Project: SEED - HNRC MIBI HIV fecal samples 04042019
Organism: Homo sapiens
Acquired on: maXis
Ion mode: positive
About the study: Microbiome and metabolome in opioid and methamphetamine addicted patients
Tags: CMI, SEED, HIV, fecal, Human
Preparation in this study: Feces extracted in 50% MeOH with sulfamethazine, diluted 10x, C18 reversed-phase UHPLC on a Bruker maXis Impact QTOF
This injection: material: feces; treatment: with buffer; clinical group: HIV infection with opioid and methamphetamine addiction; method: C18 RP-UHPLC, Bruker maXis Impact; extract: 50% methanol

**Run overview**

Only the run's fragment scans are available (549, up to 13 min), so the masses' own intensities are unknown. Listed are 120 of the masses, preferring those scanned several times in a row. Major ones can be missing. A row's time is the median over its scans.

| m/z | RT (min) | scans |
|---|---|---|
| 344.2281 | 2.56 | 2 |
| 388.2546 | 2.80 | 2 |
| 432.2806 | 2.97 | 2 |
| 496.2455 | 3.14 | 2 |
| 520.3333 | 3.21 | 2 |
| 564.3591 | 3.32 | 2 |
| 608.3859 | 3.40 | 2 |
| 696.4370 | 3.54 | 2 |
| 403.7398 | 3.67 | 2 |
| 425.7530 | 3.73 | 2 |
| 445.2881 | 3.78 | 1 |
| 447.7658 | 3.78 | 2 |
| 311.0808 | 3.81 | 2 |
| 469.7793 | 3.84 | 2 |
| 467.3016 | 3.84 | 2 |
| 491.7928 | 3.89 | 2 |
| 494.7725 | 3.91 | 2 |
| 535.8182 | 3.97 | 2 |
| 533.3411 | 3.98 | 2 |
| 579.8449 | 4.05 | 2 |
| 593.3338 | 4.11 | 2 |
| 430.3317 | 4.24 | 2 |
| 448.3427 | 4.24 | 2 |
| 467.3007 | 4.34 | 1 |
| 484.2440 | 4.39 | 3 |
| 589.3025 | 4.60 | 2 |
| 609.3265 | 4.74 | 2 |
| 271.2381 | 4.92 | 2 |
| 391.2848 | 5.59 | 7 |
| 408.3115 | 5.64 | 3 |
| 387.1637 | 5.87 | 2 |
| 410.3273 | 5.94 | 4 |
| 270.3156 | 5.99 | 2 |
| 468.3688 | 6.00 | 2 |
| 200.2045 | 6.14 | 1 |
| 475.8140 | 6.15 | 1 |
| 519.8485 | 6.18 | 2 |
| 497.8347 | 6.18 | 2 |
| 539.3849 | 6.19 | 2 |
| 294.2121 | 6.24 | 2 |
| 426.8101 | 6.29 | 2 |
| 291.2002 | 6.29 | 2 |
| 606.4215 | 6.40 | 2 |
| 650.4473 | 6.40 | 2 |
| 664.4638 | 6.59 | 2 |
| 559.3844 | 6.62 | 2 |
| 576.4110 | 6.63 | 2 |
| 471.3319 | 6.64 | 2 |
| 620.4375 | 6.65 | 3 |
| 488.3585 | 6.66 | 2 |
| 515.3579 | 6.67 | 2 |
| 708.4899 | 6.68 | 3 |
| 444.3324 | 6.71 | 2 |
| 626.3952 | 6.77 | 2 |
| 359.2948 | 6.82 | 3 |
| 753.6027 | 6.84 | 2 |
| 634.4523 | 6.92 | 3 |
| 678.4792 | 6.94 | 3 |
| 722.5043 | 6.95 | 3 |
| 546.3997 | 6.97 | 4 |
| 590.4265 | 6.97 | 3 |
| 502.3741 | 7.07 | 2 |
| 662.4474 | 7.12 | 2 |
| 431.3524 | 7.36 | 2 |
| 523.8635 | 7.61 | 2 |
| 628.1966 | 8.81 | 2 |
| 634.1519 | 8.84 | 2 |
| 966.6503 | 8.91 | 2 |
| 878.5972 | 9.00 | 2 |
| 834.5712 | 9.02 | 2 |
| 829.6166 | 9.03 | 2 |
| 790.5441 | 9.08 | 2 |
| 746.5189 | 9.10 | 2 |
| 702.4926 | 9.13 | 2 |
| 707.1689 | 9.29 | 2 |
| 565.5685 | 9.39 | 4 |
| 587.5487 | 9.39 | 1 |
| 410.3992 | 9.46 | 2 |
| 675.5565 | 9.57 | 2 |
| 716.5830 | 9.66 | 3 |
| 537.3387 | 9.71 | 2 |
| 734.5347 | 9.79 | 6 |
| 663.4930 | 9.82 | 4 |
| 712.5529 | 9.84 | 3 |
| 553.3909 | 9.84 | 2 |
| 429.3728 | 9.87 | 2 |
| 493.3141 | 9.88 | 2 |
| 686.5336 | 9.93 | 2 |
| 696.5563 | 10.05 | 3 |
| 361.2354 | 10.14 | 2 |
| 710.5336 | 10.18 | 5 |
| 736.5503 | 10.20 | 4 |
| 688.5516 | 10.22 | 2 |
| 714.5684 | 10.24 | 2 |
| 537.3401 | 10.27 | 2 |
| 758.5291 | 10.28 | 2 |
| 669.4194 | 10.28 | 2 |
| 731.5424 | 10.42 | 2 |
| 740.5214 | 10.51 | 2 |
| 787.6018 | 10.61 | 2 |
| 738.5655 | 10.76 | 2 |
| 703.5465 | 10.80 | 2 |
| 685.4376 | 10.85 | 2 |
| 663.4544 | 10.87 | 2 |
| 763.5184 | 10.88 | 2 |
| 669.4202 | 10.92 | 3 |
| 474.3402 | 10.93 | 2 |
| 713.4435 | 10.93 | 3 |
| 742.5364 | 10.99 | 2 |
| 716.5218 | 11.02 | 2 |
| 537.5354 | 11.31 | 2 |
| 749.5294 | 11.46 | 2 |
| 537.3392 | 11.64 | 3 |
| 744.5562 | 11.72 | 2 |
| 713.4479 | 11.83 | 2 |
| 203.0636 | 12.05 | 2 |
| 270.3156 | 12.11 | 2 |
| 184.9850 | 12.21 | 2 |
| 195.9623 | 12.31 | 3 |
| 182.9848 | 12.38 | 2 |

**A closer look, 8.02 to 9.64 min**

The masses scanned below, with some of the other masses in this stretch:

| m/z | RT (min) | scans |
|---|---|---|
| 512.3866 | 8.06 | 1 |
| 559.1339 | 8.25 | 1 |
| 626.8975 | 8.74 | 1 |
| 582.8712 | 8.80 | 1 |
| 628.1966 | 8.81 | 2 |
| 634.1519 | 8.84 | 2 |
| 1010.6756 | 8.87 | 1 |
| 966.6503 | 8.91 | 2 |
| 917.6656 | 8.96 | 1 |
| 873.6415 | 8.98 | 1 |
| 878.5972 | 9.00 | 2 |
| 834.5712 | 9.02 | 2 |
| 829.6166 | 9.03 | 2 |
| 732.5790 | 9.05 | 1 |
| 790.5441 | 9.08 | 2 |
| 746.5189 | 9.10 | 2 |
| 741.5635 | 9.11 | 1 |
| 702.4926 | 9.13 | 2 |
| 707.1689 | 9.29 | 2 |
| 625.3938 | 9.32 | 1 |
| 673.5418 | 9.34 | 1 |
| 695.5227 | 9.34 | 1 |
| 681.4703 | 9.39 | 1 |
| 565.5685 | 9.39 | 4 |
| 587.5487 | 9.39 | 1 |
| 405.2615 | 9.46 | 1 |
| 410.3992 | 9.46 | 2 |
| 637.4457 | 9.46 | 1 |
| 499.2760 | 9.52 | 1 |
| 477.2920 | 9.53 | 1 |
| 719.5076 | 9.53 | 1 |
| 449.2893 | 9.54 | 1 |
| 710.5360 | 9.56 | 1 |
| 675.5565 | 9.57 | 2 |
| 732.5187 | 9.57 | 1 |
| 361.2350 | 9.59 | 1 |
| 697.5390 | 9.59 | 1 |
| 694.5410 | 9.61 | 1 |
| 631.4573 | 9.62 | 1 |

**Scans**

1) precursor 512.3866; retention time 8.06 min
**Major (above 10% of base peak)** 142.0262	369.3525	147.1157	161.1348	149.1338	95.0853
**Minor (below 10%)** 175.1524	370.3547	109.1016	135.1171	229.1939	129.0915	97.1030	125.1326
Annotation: Ion C29H55NO4P+, likely [M+H]+ of C29H54NO4P; structure open. Likely class: Steroids and steroid derivatives.
Ranked candidates for C29H54NO4P [M+H]+: CC(C)CCCC(C)C1CCC2C3CCC4CC(OP(=O)(O)OCCN)CCC4(C)C3CCC12C (in silico) 0.16 | something else 0.84
Peaks: 229.1939 = C17H25+ | 147.1157 = C11H15+ | 142.0262 = C2H9NO4P+ | 135.1171 = C10H15+ | 125.1326 = C9H17+ | 109.1016 = C8H13+ | 95.0853 = C7H11+

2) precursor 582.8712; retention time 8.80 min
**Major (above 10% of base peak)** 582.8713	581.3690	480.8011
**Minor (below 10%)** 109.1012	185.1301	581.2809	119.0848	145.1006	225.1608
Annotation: Fragments with one fitting formula: 145.1006 C11H13+, 119.0848 C9H11+, 109.1012 C8H13+.

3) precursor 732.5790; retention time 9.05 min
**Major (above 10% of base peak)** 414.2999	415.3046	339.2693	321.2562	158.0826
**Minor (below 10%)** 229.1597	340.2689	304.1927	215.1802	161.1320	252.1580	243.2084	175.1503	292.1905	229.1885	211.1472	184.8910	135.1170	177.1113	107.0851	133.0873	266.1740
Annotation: Ion C44H78NO7+, likely [M+H]+ of C44H77NO7; structure open.
Ranked candidates for C44H77NO7 [M+H]+: CCCCCCC(O)CCCCCCCCCCC(=O)OC1CCC2(C)C(CCC3C2CC(O)C2(C)C(C(C)CCC(=O)NCC(=O)O)CCC32)C1 (in silico) 0.16 | something else 0.84
Peaks: 414.2999 = C26H40NO3+ | 321.2562 = C24H33+ | 292.1905 = C17H26NO3+ | 252.1580 = C14H22NO3+ | 211.1472 = C16H19+ | 161.1320 = C12H17+

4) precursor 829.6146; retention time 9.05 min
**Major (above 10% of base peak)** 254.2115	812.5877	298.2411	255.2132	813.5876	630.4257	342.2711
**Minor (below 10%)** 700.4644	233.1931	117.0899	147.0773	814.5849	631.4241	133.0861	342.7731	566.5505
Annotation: Precursor loses NH3 to 812.5877. Fragments with one fitting formula: 133.0861 C6H13O3+.

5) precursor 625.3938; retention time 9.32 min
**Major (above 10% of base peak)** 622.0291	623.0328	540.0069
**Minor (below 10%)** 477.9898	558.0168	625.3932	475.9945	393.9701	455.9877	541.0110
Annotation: The ion is C32H58NaO10+. This ion alone may not settle the call. Much of the strong signal is not assigned to this ion.

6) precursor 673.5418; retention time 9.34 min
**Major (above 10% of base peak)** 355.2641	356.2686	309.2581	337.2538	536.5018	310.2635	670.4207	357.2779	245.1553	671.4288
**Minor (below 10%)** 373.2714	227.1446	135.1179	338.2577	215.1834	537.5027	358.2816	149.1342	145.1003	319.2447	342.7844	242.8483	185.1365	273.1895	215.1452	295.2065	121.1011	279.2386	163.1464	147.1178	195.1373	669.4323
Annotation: The ion is C42H73O6+. This scan alone may not settle the call.

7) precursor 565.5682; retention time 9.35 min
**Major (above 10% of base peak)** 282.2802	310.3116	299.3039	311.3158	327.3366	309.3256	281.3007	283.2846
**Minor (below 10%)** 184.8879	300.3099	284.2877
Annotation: Tentative composition C36H73N2O2+. The call may need more than this one scan.

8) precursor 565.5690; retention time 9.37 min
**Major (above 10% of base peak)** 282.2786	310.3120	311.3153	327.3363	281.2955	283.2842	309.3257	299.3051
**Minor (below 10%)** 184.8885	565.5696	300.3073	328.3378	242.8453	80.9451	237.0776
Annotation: Tentative composition C36H73N2O2+. The call may need more than this one scan.
Ranked candidates for C36H72N2O2 [M+H]+: N-[2-(hexadecanoylamino)ethyl]octadecanamide, CCCCCCCCCCCCCCCCCC(=O)NCCNC(=O)CCCCCCCCCCCCCCC 0.11 | CCCCCCCCCCCCCCCC(=O)NCCN(CC)C(=O)CCCCCCCCCCCCCCC (in silico) 0.05 | something else 0.84
Peaks: 565.5696 = C36H73N2O2+ precursor | 327.3363 = C20H43N2O+ | 309.3257 = C20H41N2+ | 299.3051 = C18H39N2O+ | 282.2786 = C18H36NO+ | 281.2955 = C18H37N2+

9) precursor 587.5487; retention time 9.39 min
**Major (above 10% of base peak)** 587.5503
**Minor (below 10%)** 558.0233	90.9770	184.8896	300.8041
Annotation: Likely inorganic or metal-containing ion.

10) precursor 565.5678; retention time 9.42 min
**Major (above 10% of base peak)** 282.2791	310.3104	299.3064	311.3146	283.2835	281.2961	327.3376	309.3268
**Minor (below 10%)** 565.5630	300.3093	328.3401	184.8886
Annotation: Tentative composition C36H73N2O2+. The call may need more than this one scan.
Ranked candidates for C36H72N2O2 [M+H]+: N-[2-(hexadecanoylamino)ethyl]octadecanamide, CCCCCCCCCCCCCCCCCC(=O)NCCNC(=O)CCCCCCCCCCCCCCC 0.11 | CCCCCCCCCCCCCCCC(=O)NCCN(CC)C(=O)CCCCCCCCCCCCCCC (in silico) 0.05 | something else 0.84
Peaks: 565.5630 = C36H73N2O2+ precursor | 310.3104 = C20H40NO+ | 309.3268 = C20H41N2+ | 282.2791 = C18H36NO+

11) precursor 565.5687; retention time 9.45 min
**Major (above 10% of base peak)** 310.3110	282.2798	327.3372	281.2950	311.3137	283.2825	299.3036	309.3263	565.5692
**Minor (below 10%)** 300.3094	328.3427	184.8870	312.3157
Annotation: Tentative composition C36H73N2O2+. The call may need more than this one scan.

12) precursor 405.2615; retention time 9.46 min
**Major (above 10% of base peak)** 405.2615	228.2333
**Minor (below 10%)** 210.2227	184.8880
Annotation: Tentative composition C22H38NaO5+. This scan alone may not settle the call.

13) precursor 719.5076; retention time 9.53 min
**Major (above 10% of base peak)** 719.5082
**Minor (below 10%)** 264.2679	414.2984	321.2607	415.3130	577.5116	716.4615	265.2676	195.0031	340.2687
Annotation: The ion is C40H72NaO9+. This ion alone may not settle the call.

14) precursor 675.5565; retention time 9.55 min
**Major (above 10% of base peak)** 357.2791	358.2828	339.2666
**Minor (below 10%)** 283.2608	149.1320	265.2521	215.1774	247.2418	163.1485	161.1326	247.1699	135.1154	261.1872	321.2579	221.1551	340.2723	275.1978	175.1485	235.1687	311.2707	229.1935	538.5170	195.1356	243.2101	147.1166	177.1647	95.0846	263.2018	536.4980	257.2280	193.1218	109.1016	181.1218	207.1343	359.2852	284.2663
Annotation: Ion C42H75O6+, likely [M+H]+ of C42H74O6; structure open. Likely class: Steroids and steroid derivatives.
Ranked candidates for C42H74O6 [M+H]+: CCCCCCC(O)CCCCCCCCCCC(=O)OC1CCC2(C)C(CCC3C2CC(O)C2(C)C(C(C)CCC(=O)O)CCC32)C1 (in silico) 0.08 | CCCCCCC(O)CCCCCCCCCCC(=O)OC1CCC2(C)C(C1)CC(O)C1C2CCC2(C)C(C(C)CCC(=O)O)CCC12 (in silico) 0.06 | something else 0.86
Peaks: 357.2791 = C24H37O2+ | 339.2666 = C24H35O+ | 321.2579 = C24H33+ | 265.2521 = C18H33O+ | 247.2418 = C18H31+ | 235.1687 = C15H23O2+ | 175.1485 = C13H19+ | 163.1485 = C12H19+ | 161.1326 = C12H17+ | 149.1320 = C11H17+

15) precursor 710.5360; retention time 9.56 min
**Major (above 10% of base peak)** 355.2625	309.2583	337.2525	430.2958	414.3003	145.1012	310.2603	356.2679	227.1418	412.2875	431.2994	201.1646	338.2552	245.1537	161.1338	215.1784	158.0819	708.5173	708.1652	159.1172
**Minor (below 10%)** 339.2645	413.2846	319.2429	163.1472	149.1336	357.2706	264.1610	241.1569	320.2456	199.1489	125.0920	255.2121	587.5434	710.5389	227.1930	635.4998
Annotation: Ion C44H72NO6+, likely [M+H]+ of C44H71NO6; structure open.

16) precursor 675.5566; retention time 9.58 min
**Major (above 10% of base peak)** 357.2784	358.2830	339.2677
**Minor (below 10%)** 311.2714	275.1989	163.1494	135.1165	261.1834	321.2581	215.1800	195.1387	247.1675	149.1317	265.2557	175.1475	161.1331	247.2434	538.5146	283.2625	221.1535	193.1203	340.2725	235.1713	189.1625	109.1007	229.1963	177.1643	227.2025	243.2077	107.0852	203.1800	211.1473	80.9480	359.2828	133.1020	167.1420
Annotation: Ion C42H75O6+, likely [M+H]+ of C42H74O6; structure open. Likely class: Steroids and steroid derivatives.
Ranked candidates for C42H74O6 [M+H]+: CCCCCCC(O)CCCCCCCCCCC(=O)OC1CCC2(C)C(CCC3C2CC(O)C2(C)C(C(C)CCC(=O)O)CCC32)C1 (in silico) 0.08 | CCCCCCC(O)CCCCCCCCCCC(=O)OC1CCC2(C)C(C1)CC(O)C1C2CCC2(C)C(C(C)CCC(=O)O)CCC12 (in silico) 0.06 | something else 0.86
Peaks: 357.2784 = C24H37O2+ | 339.2677 = C24H35O+ | 311.2714 = C23H35+ | 283.2625 = C18H35O2+ | 275.1989 = C18H27O2+ | 261.1834 = C17H25O2+ | 247.1675 = C16H23O2+ | 221.1535 = C14H21O2+ | 175.1475 = C13H19+ | 149.1317 = C11H17+ | 135.1165 = C10H15+

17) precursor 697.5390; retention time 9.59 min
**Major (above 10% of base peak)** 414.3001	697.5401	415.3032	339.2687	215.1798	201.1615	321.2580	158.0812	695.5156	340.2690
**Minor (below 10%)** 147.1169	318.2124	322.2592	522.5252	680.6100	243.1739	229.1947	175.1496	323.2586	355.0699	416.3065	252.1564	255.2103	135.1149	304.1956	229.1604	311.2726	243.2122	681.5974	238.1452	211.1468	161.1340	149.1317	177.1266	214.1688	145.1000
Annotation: Appears at about the same time as scan 14, and together they fit one molecule, C42H74O6, as [M+H]+ there and [M+Na]+ here. Without that clue: Tentative composition C44H73O6+. This ion alone may not settle the call.

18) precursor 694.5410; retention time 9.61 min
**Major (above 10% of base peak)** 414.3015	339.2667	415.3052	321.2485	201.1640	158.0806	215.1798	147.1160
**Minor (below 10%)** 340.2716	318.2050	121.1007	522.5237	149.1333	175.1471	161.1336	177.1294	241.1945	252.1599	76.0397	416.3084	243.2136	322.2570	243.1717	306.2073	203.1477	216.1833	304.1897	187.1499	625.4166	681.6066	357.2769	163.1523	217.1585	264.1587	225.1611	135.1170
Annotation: Tentative composition C44H72NO5+.

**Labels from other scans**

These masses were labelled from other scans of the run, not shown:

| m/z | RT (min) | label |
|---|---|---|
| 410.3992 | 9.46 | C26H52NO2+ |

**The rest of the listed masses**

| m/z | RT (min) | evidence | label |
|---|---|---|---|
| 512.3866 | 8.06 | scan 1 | probably C29H54NO4P [M+H]+ |
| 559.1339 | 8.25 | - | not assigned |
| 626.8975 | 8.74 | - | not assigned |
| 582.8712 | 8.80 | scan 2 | not assigned |
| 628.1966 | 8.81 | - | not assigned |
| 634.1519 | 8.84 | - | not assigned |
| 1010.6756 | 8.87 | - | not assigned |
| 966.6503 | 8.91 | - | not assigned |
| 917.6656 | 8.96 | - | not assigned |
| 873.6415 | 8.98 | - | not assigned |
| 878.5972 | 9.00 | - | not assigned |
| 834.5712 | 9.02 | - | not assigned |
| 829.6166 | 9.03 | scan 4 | not assigned |
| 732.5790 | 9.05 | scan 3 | probably C44H77NO7 [M+H]+ |
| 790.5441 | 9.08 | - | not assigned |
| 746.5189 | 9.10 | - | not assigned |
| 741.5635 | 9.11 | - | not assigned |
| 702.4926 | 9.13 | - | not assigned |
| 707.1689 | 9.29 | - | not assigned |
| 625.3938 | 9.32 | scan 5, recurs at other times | probably C32H58NaO10+ (the spectrum may be mixed) (perhaps background, or a peak's tail) |
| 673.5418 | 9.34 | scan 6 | probably C42H73O6+ |
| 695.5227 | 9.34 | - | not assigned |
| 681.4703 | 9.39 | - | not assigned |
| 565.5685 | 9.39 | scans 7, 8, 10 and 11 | tentatively C36H73N2O2+ |
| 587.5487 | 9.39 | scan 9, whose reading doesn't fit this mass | not assigned |
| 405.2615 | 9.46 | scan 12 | tentatively C22H38NaO5+, in a PEG-type series, so probably a contaminant |
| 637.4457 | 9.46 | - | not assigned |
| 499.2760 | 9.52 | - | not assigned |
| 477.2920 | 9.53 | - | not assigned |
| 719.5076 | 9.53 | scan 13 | probably C40H72NaO9+ |
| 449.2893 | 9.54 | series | likely a PEG-type polymer or detergent, one of a series with steps of C2H4O |
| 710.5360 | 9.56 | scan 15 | probably C44H71NO6 [M+H]+ |
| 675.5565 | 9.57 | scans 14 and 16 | probably C42H74O6 [M+H]+ |
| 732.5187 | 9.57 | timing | probably [M+Na]+ of the molecule that gives 710.5360 (C44H71NO6) |
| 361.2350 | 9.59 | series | likely a PEG-type polymer or detergent, one of a series with steps of C2H4O |
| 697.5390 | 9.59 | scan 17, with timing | tentatively C44H73O6+, though it may just be [M+Na]+ of the molecule that gives 675.5565 (C42H74O6) |
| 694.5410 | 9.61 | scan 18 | tentatively C44H72NO5+ |
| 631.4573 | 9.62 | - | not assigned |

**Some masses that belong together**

- At 9.56 min, 2 masses probably come from one molecule, C44H71NO6: 710.5360 [M+H]+ and 732.5187 [M+Na]+.